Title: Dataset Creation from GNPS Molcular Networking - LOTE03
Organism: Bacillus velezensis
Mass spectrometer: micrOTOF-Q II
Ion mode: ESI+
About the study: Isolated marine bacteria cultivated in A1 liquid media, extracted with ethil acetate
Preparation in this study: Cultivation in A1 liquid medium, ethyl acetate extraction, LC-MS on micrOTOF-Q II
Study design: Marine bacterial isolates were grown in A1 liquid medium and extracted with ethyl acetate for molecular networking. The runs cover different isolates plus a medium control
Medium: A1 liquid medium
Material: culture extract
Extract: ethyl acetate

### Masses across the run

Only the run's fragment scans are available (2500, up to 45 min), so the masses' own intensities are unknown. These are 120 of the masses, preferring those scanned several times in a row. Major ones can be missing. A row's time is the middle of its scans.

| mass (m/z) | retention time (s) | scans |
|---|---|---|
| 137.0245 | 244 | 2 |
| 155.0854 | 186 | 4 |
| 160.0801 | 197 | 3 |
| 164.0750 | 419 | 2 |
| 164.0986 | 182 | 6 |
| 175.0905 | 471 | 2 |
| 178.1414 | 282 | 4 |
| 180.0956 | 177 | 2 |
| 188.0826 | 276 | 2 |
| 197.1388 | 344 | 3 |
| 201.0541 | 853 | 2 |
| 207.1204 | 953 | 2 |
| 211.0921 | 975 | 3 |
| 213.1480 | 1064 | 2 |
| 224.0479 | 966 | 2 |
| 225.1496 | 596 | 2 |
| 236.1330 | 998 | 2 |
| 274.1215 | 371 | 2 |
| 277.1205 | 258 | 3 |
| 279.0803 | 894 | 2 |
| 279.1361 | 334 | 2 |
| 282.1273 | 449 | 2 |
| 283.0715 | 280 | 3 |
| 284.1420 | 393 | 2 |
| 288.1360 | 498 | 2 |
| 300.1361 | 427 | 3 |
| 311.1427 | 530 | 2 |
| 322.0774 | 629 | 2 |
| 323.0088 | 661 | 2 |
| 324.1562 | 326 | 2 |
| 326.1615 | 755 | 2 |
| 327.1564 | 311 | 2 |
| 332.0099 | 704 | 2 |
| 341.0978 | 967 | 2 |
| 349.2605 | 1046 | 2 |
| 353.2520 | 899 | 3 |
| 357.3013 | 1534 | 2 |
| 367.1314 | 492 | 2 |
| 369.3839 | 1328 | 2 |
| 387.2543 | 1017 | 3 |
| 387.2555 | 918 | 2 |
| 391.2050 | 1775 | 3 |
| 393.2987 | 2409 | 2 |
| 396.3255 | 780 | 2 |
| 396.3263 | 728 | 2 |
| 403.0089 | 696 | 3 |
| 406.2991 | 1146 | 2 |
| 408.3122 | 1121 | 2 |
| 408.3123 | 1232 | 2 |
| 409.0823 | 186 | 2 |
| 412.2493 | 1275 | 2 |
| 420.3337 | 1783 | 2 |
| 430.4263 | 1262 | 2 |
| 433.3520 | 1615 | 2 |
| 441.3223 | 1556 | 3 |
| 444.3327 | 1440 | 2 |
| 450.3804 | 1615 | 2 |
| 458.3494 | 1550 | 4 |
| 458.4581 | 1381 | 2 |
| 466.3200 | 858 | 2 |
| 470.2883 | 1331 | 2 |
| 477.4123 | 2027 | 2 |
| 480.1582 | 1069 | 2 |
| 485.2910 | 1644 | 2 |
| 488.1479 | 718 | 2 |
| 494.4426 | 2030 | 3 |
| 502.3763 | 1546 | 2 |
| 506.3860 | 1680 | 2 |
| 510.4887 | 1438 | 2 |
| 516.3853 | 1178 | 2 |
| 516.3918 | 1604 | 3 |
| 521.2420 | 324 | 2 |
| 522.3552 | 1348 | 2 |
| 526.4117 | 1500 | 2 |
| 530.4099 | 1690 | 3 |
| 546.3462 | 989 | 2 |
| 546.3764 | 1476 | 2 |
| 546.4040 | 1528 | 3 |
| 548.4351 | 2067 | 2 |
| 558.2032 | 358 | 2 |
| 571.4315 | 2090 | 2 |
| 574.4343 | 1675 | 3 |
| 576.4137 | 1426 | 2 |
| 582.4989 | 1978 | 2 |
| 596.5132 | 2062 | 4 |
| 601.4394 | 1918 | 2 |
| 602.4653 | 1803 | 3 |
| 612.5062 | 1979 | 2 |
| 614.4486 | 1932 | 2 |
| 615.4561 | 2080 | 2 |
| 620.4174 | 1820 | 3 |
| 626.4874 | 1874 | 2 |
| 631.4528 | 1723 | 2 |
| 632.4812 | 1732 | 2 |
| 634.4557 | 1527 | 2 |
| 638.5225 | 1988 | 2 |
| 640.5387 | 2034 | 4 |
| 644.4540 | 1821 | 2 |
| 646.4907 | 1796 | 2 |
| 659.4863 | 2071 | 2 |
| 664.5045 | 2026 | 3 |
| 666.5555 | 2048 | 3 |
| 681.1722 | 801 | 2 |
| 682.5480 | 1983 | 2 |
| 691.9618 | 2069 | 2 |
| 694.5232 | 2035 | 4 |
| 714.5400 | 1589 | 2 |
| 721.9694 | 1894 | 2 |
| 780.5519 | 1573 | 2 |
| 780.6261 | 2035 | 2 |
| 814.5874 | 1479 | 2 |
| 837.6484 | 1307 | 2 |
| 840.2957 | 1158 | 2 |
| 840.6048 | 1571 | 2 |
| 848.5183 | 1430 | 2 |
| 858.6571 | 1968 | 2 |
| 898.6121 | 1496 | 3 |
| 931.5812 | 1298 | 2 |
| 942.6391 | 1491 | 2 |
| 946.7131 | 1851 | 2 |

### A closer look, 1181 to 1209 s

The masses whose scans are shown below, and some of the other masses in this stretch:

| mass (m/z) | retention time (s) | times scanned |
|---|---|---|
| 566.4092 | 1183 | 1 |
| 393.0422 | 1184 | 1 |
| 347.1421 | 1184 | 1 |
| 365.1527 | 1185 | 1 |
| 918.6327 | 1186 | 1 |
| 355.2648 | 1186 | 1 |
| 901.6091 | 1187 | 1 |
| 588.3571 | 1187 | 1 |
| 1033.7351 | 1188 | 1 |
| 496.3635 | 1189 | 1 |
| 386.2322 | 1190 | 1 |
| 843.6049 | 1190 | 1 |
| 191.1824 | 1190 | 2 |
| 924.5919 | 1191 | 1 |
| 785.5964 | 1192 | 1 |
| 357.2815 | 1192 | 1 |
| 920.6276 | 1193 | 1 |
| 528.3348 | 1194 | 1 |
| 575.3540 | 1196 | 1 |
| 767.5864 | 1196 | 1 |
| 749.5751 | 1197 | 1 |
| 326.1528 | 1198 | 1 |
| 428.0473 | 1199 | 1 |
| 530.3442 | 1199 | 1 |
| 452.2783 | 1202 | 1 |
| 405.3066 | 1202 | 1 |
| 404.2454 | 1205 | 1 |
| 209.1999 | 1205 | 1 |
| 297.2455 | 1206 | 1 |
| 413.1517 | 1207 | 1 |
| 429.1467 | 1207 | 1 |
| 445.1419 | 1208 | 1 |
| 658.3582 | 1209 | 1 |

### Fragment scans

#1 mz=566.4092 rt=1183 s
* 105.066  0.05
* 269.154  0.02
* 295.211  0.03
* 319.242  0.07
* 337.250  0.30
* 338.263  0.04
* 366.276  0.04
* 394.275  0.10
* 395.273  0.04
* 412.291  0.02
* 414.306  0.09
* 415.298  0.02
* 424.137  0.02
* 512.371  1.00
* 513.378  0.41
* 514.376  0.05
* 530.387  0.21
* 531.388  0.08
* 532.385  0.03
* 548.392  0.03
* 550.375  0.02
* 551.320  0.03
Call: Ion formula probably C32H56NO7+.
Peak assignments:
  513.378 C29H53O7+
  530.387 C32H52NO5+

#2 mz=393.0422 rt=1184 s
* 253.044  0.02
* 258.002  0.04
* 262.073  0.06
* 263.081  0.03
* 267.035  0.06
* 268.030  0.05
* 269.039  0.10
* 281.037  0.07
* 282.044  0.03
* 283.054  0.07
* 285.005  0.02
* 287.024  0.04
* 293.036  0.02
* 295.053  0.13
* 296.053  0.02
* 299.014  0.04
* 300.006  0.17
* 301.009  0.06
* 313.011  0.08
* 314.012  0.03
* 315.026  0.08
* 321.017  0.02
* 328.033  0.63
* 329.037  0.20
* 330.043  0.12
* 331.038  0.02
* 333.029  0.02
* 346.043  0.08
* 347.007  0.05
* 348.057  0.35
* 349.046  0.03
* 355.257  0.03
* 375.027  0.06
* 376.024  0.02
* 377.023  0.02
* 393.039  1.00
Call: Ion formula probably C17H17N2O3S3+.
Structure candidates for C17H16N2O3S3 [M+H]+, most likely first:
  COC(=O)c1cc(-c2csc(Nc3cccc(CO)c3)n2)c(SC)s1 20%
  CSc1sc(C(=O)O)c(C)c1-c1csc(Nc2cccc(CO)c2)n1 6%
  something else 74%
Peak assignments:
  262.073 C14H16NS2+
  267.035 C13H15S3+
  268.030 C12H14NS3+
  269.039 C14H9N2O2S+
  281.037 C15H9N2O2S+
  283.054 C15H11N2O2S+
  295.053 C16H11N2O2S+
  300.006 C11H12N2O2S3+•
  313.011 C15H9N2O2S2+
  315.026 C15H11N2O2S2+
  328.033 C16H12N2O2S2+•
  346.043 C16H14N2O3S2+•
  348.057 C16H16N2O3S2+•
  375.027 C17H15N2O2S3+
  393.039 C17H17N2O3S3+ (precursor)

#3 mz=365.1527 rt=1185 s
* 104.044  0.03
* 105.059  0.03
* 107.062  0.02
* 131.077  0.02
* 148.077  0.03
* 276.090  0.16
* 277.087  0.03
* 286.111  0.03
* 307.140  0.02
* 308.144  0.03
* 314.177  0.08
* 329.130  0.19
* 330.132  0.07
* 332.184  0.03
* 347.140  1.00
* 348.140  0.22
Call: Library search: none. No confident formula. Precursor loses H2O to 347.140, 2 H2O to 329.130.

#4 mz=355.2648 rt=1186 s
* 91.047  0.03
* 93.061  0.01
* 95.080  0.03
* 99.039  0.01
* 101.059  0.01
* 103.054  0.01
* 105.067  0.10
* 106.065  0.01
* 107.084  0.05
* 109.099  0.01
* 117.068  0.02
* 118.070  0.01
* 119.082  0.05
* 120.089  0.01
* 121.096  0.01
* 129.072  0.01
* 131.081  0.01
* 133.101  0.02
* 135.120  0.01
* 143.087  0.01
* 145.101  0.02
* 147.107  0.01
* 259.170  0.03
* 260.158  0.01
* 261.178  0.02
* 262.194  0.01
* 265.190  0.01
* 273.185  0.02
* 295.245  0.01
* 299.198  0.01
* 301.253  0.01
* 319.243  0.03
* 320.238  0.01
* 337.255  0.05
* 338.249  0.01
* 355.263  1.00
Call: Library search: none. No confident formula. Precursor loses H2O to 337.255, 2 H2O to 319.243. Low-mass fragments fit 131.081 C5H11N2O2+, 121.096 C4H13N2O2+, 106.065 C7H8N+.

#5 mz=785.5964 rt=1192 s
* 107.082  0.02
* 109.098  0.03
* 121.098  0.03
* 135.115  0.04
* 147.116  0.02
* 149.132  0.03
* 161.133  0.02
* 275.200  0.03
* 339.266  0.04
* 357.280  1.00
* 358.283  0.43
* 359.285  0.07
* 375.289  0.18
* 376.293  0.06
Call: The ion is C48H81O8+. This scan alone may not settle the call.
Peak assignments:
  339.266 C24H35O+
  357.280 C24H37O2+
  375.289 C24H39O3+

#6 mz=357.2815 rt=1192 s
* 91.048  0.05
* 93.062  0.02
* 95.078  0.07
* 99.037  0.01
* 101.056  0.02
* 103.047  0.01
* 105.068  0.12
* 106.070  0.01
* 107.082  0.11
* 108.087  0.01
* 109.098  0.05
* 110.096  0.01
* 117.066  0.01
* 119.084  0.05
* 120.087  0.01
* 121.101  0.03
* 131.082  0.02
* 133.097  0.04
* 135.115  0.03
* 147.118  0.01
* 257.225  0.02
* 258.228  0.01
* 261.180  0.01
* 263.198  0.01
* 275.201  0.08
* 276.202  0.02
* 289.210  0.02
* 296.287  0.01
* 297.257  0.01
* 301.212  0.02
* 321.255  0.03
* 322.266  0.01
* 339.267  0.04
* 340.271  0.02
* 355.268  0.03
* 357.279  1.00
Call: Ion formula probably C24H37O2+. Possibly formed in the source.

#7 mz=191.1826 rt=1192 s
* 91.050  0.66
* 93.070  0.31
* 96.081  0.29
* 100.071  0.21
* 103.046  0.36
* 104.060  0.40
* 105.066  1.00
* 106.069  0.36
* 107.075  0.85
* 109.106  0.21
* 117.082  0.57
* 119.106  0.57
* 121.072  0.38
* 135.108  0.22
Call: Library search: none. No confident formula.

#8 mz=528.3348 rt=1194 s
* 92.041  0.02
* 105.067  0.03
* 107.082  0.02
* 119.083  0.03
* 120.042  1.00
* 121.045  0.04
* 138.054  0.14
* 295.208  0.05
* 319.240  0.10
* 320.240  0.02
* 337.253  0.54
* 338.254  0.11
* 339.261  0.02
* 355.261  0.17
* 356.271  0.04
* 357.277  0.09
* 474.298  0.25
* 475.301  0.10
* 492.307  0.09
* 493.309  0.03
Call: Ion C31H46NO6+, likely [M+H]+ of C31H45NO6; structure open. Likely class: Steroids and steroid derivatives.
Structure candidates for C31H45NO6 [M+H]+, most likely first:
  CC(CCC(=O)Nc1ccccc1C(=O)O)C1CCC2C3C(O)CC4CC(O)CCC4(C)C3CC(O)C12C 12%
  something else 88%
Peak assignments:
  138.054 C7H8NO2+
  295.208 C21H27O+
  319.240 C24H31+
  337.253 C24H33O+
  357.277 C24H37O2+

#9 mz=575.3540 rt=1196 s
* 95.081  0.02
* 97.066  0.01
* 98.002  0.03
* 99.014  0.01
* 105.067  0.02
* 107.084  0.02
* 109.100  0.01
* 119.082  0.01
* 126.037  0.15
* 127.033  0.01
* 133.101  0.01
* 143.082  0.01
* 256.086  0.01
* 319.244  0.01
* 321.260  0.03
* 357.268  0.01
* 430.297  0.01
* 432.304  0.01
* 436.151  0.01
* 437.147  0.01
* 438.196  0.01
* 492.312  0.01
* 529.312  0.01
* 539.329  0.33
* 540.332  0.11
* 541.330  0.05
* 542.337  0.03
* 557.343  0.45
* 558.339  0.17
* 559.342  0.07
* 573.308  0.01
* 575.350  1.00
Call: Ion formula probably C32H51N2O5S+. Likely class: Steroids and steroid derivatives.
Structure candidates for C32H50N2O5S [M+H]+, most likely first:
  CC(CCC(=O)NCCc1ccc(S(N)(=O)=O)cc1)C1CCC2C3CCC4CC(O)CCC4(C)C3CC(O)C12C 13%
  CC(CCC(=O)NCCc1ccc(S(N)(=O)=O)cc1)C1CCC2C3C(O)CC4CC(O)CCC4(C)C3CCC12C 8%
  COC(=O)c1nc(NC(=O)CCC(C)C2CCC3C4CCC5CC(O)CCC5(C)C4CC(O)C23C)sc1C(C)C 4%
  something else 75%
Peak assignments:
  105.067 C3H9N2O2+
  126.037 C6H8NS+
  539.329 C32H47N2O3S+
  557.343 C32H49N2O4S+
  575.350 C32H51N2O5S+ (precursor)

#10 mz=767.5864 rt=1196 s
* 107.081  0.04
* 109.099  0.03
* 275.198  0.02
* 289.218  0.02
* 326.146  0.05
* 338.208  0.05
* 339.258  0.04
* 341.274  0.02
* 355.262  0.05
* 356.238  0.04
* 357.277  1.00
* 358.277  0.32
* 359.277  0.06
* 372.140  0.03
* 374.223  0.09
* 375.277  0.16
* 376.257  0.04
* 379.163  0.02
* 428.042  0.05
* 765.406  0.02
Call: Ion C48H79O7+, likely [M+H]+ of C48H78O7; structure open. Likely class: Steroids and steroid derivatives.
Structure candidates for C48H78O7 [M+H]+, most likely first:
  CC(CCC(=O)OC1CCC2(C)C(C1)CC(O)C1C2CCC2(C)C(C(C)CCC(=O)O)CCC12)C1CCC2C3C(O)CC4CC(O)CCC4(C)C3CCC12C 10%
  something else 90%
Peak assignments:
  355.262 C24H35O2+
  357.277 C24H37O2+
  375.277 C20H39O6+

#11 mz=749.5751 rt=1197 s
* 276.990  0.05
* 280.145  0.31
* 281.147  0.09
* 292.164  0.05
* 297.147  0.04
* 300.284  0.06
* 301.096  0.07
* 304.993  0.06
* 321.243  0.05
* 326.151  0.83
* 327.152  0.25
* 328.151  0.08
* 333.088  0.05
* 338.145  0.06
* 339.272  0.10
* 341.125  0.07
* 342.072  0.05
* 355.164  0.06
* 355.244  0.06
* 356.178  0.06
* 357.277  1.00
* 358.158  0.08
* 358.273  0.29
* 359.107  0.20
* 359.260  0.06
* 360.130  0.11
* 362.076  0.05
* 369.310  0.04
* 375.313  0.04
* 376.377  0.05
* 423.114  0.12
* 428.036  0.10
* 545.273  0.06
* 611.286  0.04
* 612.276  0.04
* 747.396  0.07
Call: Ion formula probably C48H77O6+.
Structure candidates for C48H76O6 [M+H]+, most likely first:
  CC1CCC(=O)OC2CCC3(C)C(CCC4C3CC(O)C3(C)C(CCC43)C(C)CCC(=O)OC3CCC4(C)C(CCC5C4CC(O)C4(C)C1CCC54)C3)C2 14%
  something else 86%
Peak assignments:
  280.145 C19H20O2+•
  297.147 C19H21O3+
  321.243 C20H33O3+
  326.151 C20H22O4+•
  355.244 C27H31+
  357.277 C24H37O2+
  359.260 C23H35O3+
  375.313 C21H43O5+

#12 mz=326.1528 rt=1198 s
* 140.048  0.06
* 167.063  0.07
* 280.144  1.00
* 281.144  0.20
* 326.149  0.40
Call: Ion C18H20N3O3+, likely [M+H]+ of C18H19N3O3; structure open.
Structure candidates for C18H19N3O3 [M+H]+, most likely first:
  CC(C)CC(NC(=O)c1cc2c(cn1)[nH]c1ccccc12)C(=O)O 9%
  CCC(C)C(NC(=O)c1cc2c(cn1)[nH]c1ccccc12)C(=O)O 5%
  something else 86%
Peak assignments:
  280.144 C17H18N3O+
  326.149 C18H20N3O3+ (precursor)

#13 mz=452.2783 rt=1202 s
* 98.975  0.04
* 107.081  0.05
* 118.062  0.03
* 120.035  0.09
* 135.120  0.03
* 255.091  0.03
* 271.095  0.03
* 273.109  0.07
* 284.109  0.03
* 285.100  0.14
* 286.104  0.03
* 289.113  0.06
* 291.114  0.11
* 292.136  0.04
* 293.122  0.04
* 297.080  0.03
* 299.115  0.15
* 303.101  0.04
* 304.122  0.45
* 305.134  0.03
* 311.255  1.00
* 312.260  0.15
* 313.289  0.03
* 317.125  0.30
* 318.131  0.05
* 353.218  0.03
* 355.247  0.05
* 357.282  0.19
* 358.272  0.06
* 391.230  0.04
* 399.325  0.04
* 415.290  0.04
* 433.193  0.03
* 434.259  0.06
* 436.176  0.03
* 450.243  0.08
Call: Ion formula probably C21H43NO7P+.

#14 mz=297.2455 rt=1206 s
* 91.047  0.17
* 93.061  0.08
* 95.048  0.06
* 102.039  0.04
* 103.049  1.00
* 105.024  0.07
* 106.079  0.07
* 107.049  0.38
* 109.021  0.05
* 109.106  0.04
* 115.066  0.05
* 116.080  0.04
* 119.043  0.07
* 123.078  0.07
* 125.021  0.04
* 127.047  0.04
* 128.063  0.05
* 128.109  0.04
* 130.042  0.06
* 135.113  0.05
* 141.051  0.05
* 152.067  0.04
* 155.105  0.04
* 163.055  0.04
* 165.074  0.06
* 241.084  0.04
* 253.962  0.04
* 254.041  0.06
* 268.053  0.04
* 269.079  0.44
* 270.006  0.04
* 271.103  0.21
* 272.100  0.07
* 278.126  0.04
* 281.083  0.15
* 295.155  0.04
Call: Ion formula probably C18H33O3+. This spectrum alone may not be enough to confirm it. Some main peaks are unassigned, so the spectrum may be mixed.

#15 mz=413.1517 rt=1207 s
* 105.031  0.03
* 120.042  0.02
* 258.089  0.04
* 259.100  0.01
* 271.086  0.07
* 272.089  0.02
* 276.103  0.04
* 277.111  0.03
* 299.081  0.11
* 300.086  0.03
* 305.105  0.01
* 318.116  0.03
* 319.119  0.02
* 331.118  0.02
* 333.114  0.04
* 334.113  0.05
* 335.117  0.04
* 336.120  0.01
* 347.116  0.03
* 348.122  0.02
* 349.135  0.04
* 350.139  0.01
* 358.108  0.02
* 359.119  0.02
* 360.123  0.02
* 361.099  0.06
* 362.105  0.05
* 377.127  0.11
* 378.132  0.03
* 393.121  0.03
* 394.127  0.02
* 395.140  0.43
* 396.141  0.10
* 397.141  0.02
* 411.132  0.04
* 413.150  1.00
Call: Ion formula probably C25H21N2O4+.
Peak assignments:
  105.031 C2H5N2O3+
  271.086 C18H11N2O+
  276.103 C18H14NO2+
  299.081 C19H11N2O2+
  333.114 C21H17O4+
  334.113 C23H14N2O+•
  335.117 C23H15N2O+
  349.135 C24H17N2O+
  358.108 C22H16NO4+
  359.119 C25H15N2O+
  360.123 C22H18NO4+
  361.099 C24H13N2O2+
  362.105 C24H14N2O2+•
  377.127 C25H17N2O2+
  395.140 C25H19N2O3+
  413.150 C25H21N2O4+ (precursor)

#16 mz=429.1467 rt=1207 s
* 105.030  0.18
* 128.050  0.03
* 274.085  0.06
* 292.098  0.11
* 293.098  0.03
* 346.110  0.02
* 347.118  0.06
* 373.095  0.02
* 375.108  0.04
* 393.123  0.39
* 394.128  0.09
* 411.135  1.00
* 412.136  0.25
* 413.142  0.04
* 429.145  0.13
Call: Ion C25H21N2O5+, likely [M+H]+ of C25H20N2O5; structure open.
Peak assignments:
  105.030 C2H5N2O3+
  292.098 C18H14NO3+
  347.118 C24H15N2O+
  393.123 C25H17N2O3+
  411.135 C25H19N2O4+
  429.145 C25H21N2O5+ (precursor)

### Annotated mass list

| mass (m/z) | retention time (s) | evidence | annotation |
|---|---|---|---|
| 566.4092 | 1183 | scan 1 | tentatively C32H56NO7+ |
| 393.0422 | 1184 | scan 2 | tentatively C17H17N2O3S3+ |
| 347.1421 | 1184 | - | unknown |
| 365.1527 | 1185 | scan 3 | unknown |
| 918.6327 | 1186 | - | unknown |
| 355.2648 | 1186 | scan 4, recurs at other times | unknown (perhaps background, or a peak's tail) |
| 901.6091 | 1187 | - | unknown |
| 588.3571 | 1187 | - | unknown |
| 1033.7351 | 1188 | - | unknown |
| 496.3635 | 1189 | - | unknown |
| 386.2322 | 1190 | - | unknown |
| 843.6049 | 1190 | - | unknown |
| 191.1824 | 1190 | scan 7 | unknown |
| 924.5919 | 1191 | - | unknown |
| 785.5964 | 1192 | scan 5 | probably C48H81O8+ |
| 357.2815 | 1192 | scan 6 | tentatively C24H37O2+ |
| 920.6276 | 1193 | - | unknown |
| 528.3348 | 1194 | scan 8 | probably C31H45NO6 [M+H]+ |
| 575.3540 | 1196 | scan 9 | tentatively C32H51N2O5S+ |
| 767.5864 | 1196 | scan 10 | probably C48H78O7 [M+H]+ |
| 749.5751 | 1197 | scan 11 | tentatively C48H77O6+ |
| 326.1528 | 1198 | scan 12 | probably C18H19N3O3 [M+H]+ |
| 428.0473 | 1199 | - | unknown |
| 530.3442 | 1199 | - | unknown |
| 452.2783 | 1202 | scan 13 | tentatively C21H43NO7P+ |
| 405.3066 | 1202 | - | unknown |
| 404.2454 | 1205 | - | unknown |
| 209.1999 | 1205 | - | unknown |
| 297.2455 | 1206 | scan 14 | tentatively C18H33O3+ (the spectrum may be mixed) |
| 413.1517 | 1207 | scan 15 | tentatively C25H21N2O4+ |
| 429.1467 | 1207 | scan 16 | probably C25H20N2O5 [M+H]+ |
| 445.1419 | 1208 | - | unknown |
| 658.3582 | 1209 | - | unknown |